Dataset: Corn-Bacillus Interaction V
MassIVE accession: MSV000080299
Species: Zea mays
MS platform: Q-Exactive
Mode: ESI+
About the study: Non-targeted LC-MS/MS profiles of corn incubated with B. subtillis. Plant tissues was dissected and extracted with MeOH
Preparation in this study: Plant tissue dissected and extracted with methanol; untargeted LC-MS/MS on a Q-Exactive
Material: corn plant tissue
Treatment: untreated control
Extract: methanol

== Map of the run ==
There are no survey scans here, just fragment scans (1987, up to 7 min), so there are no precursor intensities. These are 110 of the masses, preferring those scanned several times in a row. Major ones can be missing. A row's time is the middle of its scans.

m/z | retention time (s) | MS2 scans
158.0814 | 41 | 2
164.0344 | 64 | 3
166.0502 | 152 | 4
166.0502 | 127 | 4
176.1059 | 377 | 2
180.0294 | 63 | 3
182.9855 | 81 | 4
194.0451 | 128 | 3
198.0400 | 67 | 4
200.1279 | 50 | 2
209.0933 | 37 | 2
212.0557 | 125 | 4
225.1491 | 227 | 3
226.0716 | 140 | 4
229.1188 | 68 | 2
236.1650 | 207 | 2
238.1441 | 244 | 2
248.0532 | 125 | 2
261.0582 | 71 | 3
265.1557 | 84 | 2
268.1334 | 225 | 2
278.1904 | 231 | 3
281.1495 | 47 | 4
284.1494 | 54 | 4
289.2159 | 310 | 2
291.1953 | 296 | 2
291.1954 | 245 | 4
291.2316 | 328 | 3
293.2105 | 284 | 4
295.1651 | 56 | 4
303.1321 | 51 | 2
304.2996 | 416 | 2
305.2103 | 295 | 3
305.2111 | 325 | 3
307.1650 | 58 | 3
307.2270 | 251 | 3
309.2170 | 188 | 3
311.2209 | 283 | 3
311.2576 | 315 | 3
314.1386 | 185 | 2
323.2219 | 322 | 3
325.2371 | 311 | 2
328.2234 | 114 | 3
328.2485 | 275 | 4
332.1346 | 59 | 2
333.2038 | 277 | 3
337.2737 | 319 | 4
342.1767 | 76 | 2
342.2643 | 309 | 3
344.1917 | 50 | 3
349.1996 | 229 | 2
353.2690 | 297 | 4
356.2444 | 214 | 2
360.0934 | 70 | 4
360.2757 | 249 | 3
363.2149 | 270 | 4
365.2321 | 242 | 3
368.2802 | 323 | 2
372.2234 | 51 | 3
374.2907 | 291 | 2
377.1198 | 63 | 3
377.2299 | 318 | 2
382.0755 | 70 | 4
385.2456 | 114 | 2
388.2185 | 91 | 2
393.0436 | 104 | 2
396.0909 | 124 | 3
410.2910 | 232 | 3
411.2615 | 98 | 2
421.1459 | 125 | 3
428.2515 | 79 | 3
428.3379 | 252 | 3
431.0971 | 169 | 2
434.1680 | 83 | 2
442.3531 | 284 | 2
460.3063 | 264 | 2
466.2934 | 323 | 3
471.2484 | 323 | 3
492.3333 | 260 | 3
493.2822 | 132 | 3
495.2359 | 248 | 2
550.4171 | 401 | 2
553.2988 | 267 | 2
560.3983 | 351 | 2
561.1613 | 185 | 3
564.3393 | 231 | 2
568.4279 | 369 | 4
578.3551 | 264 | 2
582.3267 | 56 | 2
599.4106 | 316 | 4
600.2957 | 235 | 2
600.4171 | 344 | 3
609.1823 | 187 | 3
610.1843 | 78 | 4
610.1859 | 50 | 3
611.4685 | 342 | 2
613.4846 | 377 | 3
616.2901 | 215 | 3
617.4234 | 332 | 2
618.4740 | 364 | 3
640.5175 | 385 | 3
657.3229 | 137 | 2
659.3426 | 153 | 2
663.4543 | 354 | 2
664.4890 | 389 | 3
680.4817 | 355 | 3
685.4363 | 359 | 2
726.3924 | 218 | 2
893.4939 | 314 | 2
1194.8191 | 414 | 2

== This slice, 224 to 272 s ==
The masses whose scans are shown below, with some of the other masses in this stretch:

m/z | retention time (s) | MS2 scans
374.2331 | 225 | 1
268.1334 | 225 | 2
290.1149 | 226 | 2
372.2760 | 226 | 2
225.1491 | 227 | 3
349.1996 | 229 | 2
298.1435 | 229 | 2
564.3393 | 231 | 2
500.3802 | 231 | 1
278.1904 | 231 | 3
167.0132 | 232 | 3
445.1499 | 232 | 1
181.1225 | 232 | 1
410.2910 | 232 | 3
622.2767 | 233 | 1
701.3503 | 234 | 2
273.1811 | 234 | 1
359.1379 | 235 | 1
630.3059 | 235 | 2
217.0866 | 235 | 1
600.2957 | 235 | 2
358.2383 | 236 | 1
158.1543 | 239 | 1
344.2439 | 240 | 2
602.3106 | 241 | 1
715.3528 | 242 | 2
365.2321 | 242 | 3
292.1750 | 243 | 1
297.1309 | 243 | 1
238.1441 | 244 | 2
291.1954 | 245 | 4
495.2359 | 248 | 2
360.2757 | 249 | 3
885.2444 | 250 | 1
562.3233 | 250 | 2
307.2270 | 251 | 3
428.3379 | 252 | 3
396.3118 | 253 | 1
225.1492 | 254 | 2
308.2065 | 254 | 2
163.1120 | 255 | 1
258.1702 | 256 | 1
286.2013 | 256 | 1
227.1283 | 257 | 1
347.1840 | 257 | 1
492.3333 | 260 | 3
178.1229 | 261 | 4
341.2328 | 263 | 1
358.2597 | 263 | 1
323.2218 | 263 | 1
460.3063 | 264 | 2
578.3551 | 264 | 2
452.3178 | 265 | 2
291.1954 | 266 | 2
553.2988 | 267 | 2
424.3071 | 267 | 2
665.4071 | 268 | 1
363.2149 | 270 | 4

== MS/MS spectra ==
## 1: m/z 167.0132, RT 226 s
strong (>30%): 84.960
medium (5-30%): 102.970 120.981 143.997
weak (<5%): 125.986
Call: Likely inorganic or metal-containing ion. (p = 0.80)

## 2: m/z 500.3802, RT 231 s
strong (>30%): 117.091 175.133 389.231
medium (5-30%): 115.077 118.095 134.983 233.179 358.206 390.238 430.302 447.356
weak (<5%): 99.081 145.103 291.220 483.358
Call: [M+NH4]+ of C24H50O9; best candidate, uncertain: PPG (8), CC(O)COC(C)COC(C)COC(C)COC(C)COC(C)COC(C)COC(C)CO. (p = 0.63).
Chance of each structure for C24H50O9 [M+NH4]+: PPG (8), CC(O)COC(C)COC(C)COC(C)COC(C)COC(C)COC(C)COC(C)CO 0.63 | something else 0.37
Fragment ions: m/z 358.206 C14H32NO9+ | m/z 233.179 C15H23NO+• | m/z 175.133 C9H19O3+ | m/z 117.091 C6H13O2+ | m/z 99.081 C6H11O+

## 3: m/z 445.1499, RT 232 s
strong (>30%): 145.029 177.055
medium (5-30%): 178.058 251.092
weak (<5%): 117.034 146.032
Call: [M+H]+ of C23H24O9; best candidate, uncertain: Diferuloyl glycerol, COc1cc(C=CC(=O)OCC(O)COC(=O)C=Cc2ccc(O)c(OC)c2)ccc1O. (p = 0.61). Class: Cinnamic acids and derivatives.
Chance of each structure for C23H24O9 [M+H]+: Diferuloyl glycerol, COc1cc(C=CC(=O)OCC(O)COC(=O)C=Cc2ccc(O)c(OC)c2)ccc1O 0.61 | 1,2-diferuloyl-glycerol, COc1cc(C=CC(=O)OCC(CO)OC(=O)C=Cc2ccc(O)c(OC)c2)ccc1O 0.26 | something else 0.13
Fragment ions: m/z 251.092 C13H15O5+ | m/z 177.055 C10H9O3+ | m/z 145.029 C9H5O2+ | m/z 117.034 C8H5O+

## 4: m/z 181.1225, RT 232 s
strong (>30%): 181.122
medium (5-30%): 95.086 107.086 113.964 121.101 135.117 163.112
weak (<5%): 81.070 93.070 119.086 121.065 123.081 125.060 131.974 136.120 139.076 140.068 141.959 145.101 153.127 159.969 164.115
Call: Likely Dihydroactinidiolide, CC1(C)CCCC2(C)OC(=O)C=C12 (C11H16O2, [M+H]+). (p = 0.81). Class: Benzofurans.
Chance of each structure for C11H16O2 [M+H]+: Dihydroactinidiolide, CC1(C)CCCC2(C)OC(=O)C=C12 0.81 | something else 0.19
Fragment ions: m/z 181.122 C11H17O2+ precursor | m/z 163.112 C11H15O+ | m/z 153.127 C10H17O+ | m/z 145.101 C11H13+ | m/z 139.076 C8H11O2+ | m/z 135.117 C10H15+ | m/z 125.060 C7H9O2+ | m/z 123.081 C8H11O+ | m/z 121.065 C8H9O+ | m/z 119.086 C9H11+ | m/z 107.086 C8H11+ | m/z 95.086 C7H11+ | m/z 93.070 C7H9+ | m/z 81.070 C6H9+

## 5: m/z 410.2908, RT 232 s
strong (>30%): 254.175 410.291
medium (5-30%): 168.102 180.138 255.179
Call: Best ion formula, uncertain: C23H40NO5+. This scan alone may not settle the call. (p = 0.78).
Fragment ions: m/z 410.291 C23H40NO5+ precursor | m/z 254.175 C14H24NO3+ | m/z 180.138 C11H18NO+ | m/z 168.102 C9H14NO2+

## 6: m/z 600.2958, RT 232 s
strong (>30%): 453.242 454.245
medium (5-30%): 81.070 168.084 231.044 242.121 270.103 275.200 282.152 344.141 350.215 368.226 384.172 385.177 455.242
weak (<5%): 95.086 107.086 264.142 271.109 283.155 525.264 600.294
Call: Best ion formula, uncertain: C28H46N3O9S+. Another ion of the same compound would help confirm this. (p = 0.52).
Fragment ions: m/z 600.294 C28H46N3O9S+ precursor | m/z 525.264 C26H41N2O7S+ | m/z 453.242 C23H37N2O5S+ | m/z 384.172 C18H28N2O5S+• | m/z 368.226 C20H34NO3S+ | m/z 350.215 C20H32NO2S+ | m/z 282.152 C15H24NO2S+ | m/z 275.200 C18H27O2+ | m/z 270.103 C18H12N3+ | m/z 264.142 C15H22NOS+ | m/z 242.121 C12H20NO2S+ | m/z 168.084 C9H14NS+ | m/z 95.086 C7H11+ | m/z 81.070 C6H9+

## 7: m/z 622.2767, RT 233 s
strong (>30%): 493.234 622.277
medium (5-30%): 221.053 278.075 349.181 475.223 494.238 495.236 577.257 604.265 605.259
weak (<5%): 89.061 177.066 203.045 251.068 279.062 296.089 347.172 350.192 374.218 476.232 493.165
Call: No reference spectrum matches. Candidate ion formulas, none certain: C33H40N3O9+, score 0.13. Precursor loses C5H7NO3 to 493.234.

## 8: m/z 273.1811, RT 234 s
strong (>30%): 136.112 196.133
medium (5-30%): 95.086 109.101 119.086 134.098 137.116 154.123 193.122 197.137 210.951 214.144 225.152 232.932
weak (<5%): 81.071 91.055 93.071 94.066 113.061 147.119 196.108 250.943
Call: Ion C13H25N2O4+, likely [M+NH4]+ of C13H21NO4; structure open. (p = 0.93).
Fragment ions: m/z 214.144 C11H20NO3+ | m/z 196.133 C11H18NO2+ | m/z 193.122 C12H17O2+ | m/z 154.123 C9H16NO+ | m/z 136.112 C9H14N+ | m/z 119.086 C9H11+ | m/z 109.101 C8H13+ | m/z 95.086 C7H11+ | m/z 93.071 C7H9+ | m/z 81.071 C6H9+

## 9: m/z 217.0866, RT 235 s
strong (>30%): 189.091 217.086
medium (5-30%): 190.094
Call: Best ion formula, uncertain: C13H13O3+. (p = 0.63).
Fragment ions: m/z 217.086 C13H13O3+ precursor | m/z 189.091 C12H13O2+

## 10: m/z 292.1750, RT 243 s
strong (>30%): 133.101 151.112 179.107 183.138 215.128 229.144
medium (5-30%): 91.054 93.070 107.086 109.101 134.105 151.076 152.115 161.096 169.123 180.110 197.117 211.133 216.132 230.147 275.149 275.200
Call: Best ion formula, uncertain: C13H26NO6+. (p = 0.72).
Fragment ions: m/z 275.149 C13H23O6+ | m/z 229.144 C12H21O4+ | m/z 215.128 C11H19O4+ | m/z 211.133 C12H19O3+ | m/z 197.117 C11H17O3+ | m/z 183.138 C11H19O2+ | m/z 179.107 C11H15O2+ | m/z 169.123 C10H17O2+ | m/z 161.096 C11H13O+ | m/z 151.112 C10H15O+ | m/z 151.076 C9H11O2+ | m/z 133.101 C10H13+ | m/z 109.101 C8H13+ | m/z 107.086 C8H11+ | m/z 93.070 C7H9+ | m/z 91.054 C7H7+

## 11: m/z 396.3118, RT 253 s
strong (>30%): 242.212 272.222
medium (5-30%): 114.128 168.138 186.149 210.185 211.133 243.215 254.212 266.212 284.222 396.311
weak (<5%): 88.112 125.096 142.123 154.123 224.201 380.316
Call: Formula only (level 4): ion C23H42NO4+; adduct uncertain.
Fragment ions: m/z 396.311 C23H42NO4+ precursor | m/z 284.222 C16H30NO3+ | m/z 272.222 C15H30NO3+ | m/z 266.212 C16H28NO2+ | m/z 254.212 C15H28NO2+ | m/z 242.212 C14H28NO2+ | m/z 224.201 C14H26NO+ | m/z 211.133 C12H19O3+ | m/z 210.185 C13H24NO+ | m/z 186.149 C10H20NO2+ | m/z 168.138 C10H18NO+ | m/z 114.128 C7H16N+

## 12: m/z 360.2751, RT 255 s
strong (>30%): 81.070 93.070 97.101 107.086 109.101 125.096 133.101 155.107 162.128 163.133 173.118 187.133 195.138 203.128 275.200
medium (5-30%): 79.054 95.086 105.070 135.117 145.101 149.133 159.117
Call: Composition C19H38NO5+; not identified further. (p = 1.00). Class: Fatty Acyls.
Fragment ions: m/z 275.200 C18H27O2+ | m/z 203.128 C10H19O4+ | m/z 195.138 C12H19O2+ | m/z 187.133 C10H19O3+ | m/z 173.118 C9H17O3+ | m/z 162.128 C11H16N+ | m/z 159.117 C12H15+ | m/z 155.107 C9H15O2+ | m/z 149.133 C11H17+ | m/z 145.101 C11H13+ | m/z 135.117 C10H15+ | m/z 133.101 C10H13+ | m/z 125.096 C8H13O+ | m/z 109.101 C8H13+ | m/z 107.086 C8H11+ | m/z 105.070 C8H9+ | m/z 97.101 C7H13+ | m/z 95.086 C7H11+ | m/z 93.070 C7H9+ | m/z 81.070 C6H9+ | m/z 79.054 C6H7+

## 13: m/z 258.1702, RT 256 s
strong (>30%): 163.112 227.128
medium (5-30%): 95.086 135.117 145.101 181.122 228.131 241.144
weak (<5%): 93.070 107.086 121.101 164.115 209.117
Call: Ion C13H24NO4+, likely [M+NH4]+ of C13H20O4; structure open. (p = 0.99).
Fragment ions: m/z 241.144 C13H21O4+ | m/z 227.128 C12H19O4+ | m/z 181.122 C11H17O2+ | m/z 163.112 C11H15O+ | m/z 145.101 C11H13+ | m/z 135.117 C10H15+ | m/z 107.086 C8H11+ | m/z 95.086 C7H11+ | m/z 93.070 C7H9+

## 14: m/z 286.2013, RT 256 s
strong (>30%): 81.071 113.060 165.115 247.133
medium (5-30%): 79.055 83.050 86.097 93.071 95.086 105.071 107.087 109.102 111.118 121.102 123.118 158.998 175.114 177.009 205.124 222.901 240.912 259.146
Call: Composition C15H28NO4+; not identified further. (p = 0.95).
Fragment ions: m/z 165.115 C10H15NO+• | m/z 123.118 C9H15+ | m/z 113.060 C6H9O2+ | m/z 109.102 C8H13+ | m/z 107.087 C8H11+ | m/z 95.086 C7H11+ | m/z 93.071 C7H9+ | m/z 86.097 C5H12N+ | m/z 83.050 C5H7O+ | m/z 81.071 C6H9+ | m/z 79.055 C6H7+

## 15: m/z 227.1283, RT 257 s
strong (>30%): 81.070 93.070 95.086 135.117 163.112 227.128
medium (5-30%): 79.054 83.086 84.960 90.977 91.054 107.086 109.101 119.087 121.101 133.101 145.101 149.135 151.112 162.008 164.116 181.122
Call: Composition C12H19O4+; not identified further. (p = 1.00).
Fragment ions: m/z 227.128 C12H19O4+ precursor | m/z 181.122 C11H17O2+ | m/z 163.112 C11H15O+ | m/z 151.112 C10H15O+ | m/z 145.101 C11H13+ | m/z 135.117 C10H15+ | m/z 133.101 C10H13+ | m/z 109.101 C8H13+ | m/z 107.086 C8H11+ | m/z 95.086 C7H11+ | m/z 93.070 C7H9+ | m/z 91.054 C7H7+ | m/z 83.086 C6H11+ | m/z 81.070 C6H9+ | m/z 79.054 C6H7+

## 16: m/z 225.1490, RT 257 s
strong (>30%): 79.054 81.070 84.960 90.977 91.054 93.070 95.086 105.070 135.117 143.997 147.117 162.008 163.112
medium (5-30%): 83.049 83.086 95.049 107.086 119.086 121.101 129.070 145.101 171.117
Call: Composition C13H21O3+; not identified further. (p = 0.99).
Fragment ions: m/z 171.117 C13H15+ | m/z 163.112 C11H15O+ | m/z 147.117 C11H15+ | m/z 145.101 C11H13+ | m/z 135.117 C10H15+ | m/z 129.070 C10H9+ | m/z 119.086 C9H11+ | m/z 107.086 C8H11+ | m/z 105.070 C8H9+ | m/z 95.086 C7H11+ | m/z 95.049 C6H7O+ | m/z 93.070 C7H9+ | m/z 91.054 C7H7+ | m/z 83.086 C6H11+ | m/z 83.049 C5H7O+ | m/z 81.070 C6H9+ | m/z 79.054 C6H7+

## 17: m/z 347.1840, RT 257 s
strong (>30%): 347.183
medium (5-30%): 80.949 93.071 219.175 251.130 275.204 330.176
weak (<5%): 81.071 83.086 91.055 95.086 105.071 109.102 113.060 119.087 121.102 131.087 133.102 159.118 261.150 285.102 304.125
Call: Composition C18H28NaO5+; not identified further. Another ion of the same compound would help confirm this. (p = 0.92).
Fragment ions: m/z 347.183 C18H28NaO5+ precursor | m/z 261.150 C16H21O3+ | m/z 251.130 C14H19O4+ | m/z 219.175 C15H23O+ | m/z 133.102 C10H13+ | m/z 113.060 C6H9O2+ | m/z 109.102 C8H13+ | m/z 105.071 C8H9+ | m/z 95.086 C7H11+ | m/z 93.071 C7H9+ | m/z 91.055 C7H7+ | m/z 83.086 C6H11+ | m/z 81.071 C6H9+

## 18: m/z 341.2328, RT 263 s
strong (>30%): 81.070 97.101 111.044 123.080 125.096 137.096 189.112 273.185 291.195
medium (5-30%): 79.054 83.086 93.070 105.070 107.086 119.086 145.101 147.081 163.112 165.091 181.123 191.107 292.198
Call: Composition C19H33O5+; not identified further. (p = 0.99).
Fragment ions: m/z 291.195 C18H27O3+ | m/z 273.185 C18H25O2+ | m/z 189.112 C9H17O4+ | m/z 181.123 C11H17O2+ | m/z 165.091 C10H13O2+ | m/z 163.112 C11H15O+ | m/z 147.081 C10H11O+ | m/z 145.101 C11H13+ | m/z 137.096 C9H13O+ | m/z 125.096 C8H13O+ | m/z 123.080 C8H11O+ | m/z 119.086 C9H11+ | m/z 111.044 C6H7O2+ | m/z 107.086 C8H11+ | m/z 105.070 C8H9+ | m/z 97.101 C7H13+ | m/z 93.070 C7H9+ | m/z 83.086 C6H11+ | m/z 81.070 C6H9+ | m/z 79.054 C6H7+

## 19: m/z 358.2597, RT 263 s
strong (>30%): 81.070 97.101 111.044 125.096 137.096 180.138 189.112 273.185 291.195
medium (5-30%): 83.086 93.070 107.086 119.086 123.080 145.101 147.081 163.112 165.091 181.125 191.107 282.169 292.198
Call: Composition C19H36NO5+; not identified further. (p = 1.00).
Fragment ions: m/z 291.195 C18H27O3+ | m/z 273.185 C18H25O2+ | m/z 191.107 C12H15O2+ | m/z 189.112 C9H17O4+ | m/z 180.138 C11H18NO+ | m/z 165.091 C10H13O2+ | m/z 163.112 C11H15O+ | m/z 147.081 C10H11O+ | m/z 145.101 C11H13+ | m/z 137.096 C9H13O+ | m/z 125.096 C8H13O+ | m/z 123.080 C8H11O+ | m/z 119.086 C9H11+ | m/z 111.044 C6H7O2+ | m/z 107.086 C8H11+ | m/z 97.101 C7H13+ | m/z 93.070 C7H9+ | m/z 83.086 C6H11+ | m/z 81.070 C6H9+

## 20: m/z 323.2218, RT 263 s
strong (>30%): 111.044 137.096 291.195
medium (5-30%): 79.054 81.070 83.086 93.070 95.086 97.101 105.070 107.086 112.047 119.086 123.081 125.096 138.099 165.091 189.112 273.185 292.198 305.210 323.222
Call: Composition C19H31O4+; not identified further. (p = 0.98).
Fragment ions: m/z 323.222 C19H31O4+ precursor | m/z 305.210 C19H29O3+ | m/z 291.195 C18H27O3+ | m/z 273.185 C18H25O2+ | m/z 189.112 C9H17O4+ | m/z 165.091 C10H13O2+ | m/z 137.096 C9H13O+ | m/z 125.096 C8H13O+ | m/z 123.081 C8H11O+ | m/z 119.086 C9H11+ | m/z 111.044 C6H7O2+ | m/z 107.086 C8H11+ | m/z 105.070 C8H9+ | m/z 97.101 C7H13+ | m/z 95.086 C7H11+ | m/z 93.070 C7H9+ | m/z 83.086 C6H11+ | m/z 81.070 C6H9+ | m/z 79.054 C6H7+

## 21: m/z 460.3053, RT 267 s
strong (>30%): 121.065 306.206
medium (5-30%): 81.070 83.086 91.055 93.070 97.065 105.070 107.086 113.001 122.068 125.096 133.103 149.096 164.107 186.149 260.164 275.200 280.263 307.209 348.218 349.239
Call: Best ion formula, uncertain: C27H42NO5+. (p = 0.59).
Fragment ions: m/z 349.239 C21H33O4+ | m/z 348.218 C20H30NO4+ | m/z 306.206 C18H28NO3+ | m/z 280.263 C18H34NO+ | m/z 275.200 C18H27O2+ | m/z 260.164 C16H22NO2+ | m/z 186.149 C10H20NO2+ | m/z 164.107 C10H14NO+ | m/z 149.096 C10H13O+ | m/z 125.096 C8H13O+ | m/z 121.065 C8H9O+ | m/z 107.086 C8H11+ | m/z 105.070 C8H9+ | m/z 97.065 C6H9O+ | m/z 93.070 C7H9+ | m/z 91.055 C7H7+ | m/z 83.086 C6H11+ | m/z 81.070 C6H9+

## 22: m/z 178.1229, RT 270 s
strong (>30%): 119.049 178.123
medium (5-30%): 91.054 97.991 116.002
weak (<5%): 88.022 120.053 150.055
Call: Composition C11H16NO+; not identified further. (p = 0.96).
Fragment ions: m/z 178.123 C11H16NO+ precursor | m/z 119.049 C8H7O+ | m/z 91.054 C7H7+

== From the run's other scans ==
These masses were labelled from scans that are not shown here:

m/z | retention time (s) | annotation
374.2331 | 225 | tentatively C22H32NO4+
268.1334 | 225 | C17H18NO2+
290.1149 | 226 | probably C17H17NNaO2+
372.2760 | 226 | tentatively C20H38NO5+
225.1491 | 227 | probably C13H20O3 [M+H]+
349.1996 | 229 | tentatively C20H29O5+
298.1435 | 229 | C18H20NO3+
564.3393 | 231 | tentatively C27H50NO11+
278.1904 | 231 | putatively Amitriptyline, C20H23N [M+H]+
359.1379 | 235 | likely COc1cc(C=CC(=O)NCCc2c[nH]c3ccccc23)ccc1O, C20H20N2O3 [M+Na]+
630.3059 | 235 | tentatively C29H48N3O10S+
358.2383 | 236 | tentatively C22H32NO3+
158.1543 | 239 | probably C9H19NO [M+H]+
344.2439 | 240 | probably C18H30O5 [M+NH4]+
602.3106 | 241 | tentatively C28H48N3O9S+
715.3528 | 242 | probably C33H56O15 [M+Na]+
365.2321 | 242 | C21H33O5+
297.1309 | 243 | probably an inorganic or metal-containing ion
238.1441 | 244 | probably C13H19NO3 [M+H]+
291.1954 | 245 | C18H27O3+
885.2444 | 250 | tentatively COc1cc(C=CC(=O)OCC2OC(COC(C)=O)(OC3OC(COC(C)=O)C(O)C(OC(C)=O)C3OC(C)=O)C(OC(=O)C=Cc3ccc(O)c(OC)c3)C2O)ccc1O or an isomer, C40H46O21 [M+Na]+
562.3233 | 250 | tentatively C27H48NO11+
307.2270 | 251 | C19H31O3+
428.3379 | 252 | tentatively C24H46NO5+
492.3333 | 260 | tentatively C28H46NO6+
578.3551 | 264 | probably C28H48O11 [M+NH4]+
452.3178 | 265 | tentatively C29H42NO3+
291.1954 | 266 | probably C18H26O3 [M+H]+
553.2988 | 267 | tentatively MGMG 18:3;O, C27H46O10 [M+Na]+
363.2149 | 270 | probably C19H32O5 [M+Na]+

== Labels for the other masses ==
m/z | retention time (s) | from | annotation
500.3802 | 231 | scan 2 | tentatively PPG (8), C24H50O9 [M+NH4]+, usually a lab contaminant
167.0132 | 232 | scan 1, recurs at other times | probably an inorganic or metal-containing ion (perhaps background, or a peak's tail)
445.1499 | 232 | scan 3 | tentatively Diferuloyl glycerol, C23H24O9 [M+H]+
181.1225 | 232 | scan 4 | likely Dihydroactinidiolide, C11H16O2 [M+H]+
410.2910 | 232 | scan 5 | tentatively C23H40NO5+
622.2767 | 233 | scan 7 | unassigned
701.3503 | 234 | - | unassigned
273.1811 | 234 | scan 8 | probably C13H21NO4 [M+NH4]+
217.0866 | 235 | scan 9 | tentatively C13H13O3+
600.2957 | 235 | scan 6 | tentatively C28H46N3O9S+
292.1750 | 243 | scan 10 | tentatively C13H26NO6+
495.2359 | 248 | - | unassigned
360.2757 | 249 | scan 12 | C19H38NO5+
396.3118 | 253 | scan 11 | C23H42NO4+
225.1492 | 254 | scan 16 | C13H21O3+
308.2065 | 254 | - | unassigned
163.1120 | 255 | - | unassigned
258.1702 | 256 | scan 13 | probably C13H20O4 [M+NH4]+
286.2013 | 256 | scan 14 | C15H28NO4+
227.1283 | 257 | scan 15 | C12H19O4+
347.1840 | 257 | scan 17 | probably C18H28NaO5+
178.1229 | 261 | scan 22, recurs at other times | C11H16NO+ (perhaps background, or a peak's tail)
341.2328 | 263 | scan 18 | C19H33O5+
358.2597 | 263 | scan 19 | C19H36NO5+
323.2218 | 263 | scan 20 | C19H31O4+
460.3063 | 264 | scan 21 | tentatively C27H42NO5+
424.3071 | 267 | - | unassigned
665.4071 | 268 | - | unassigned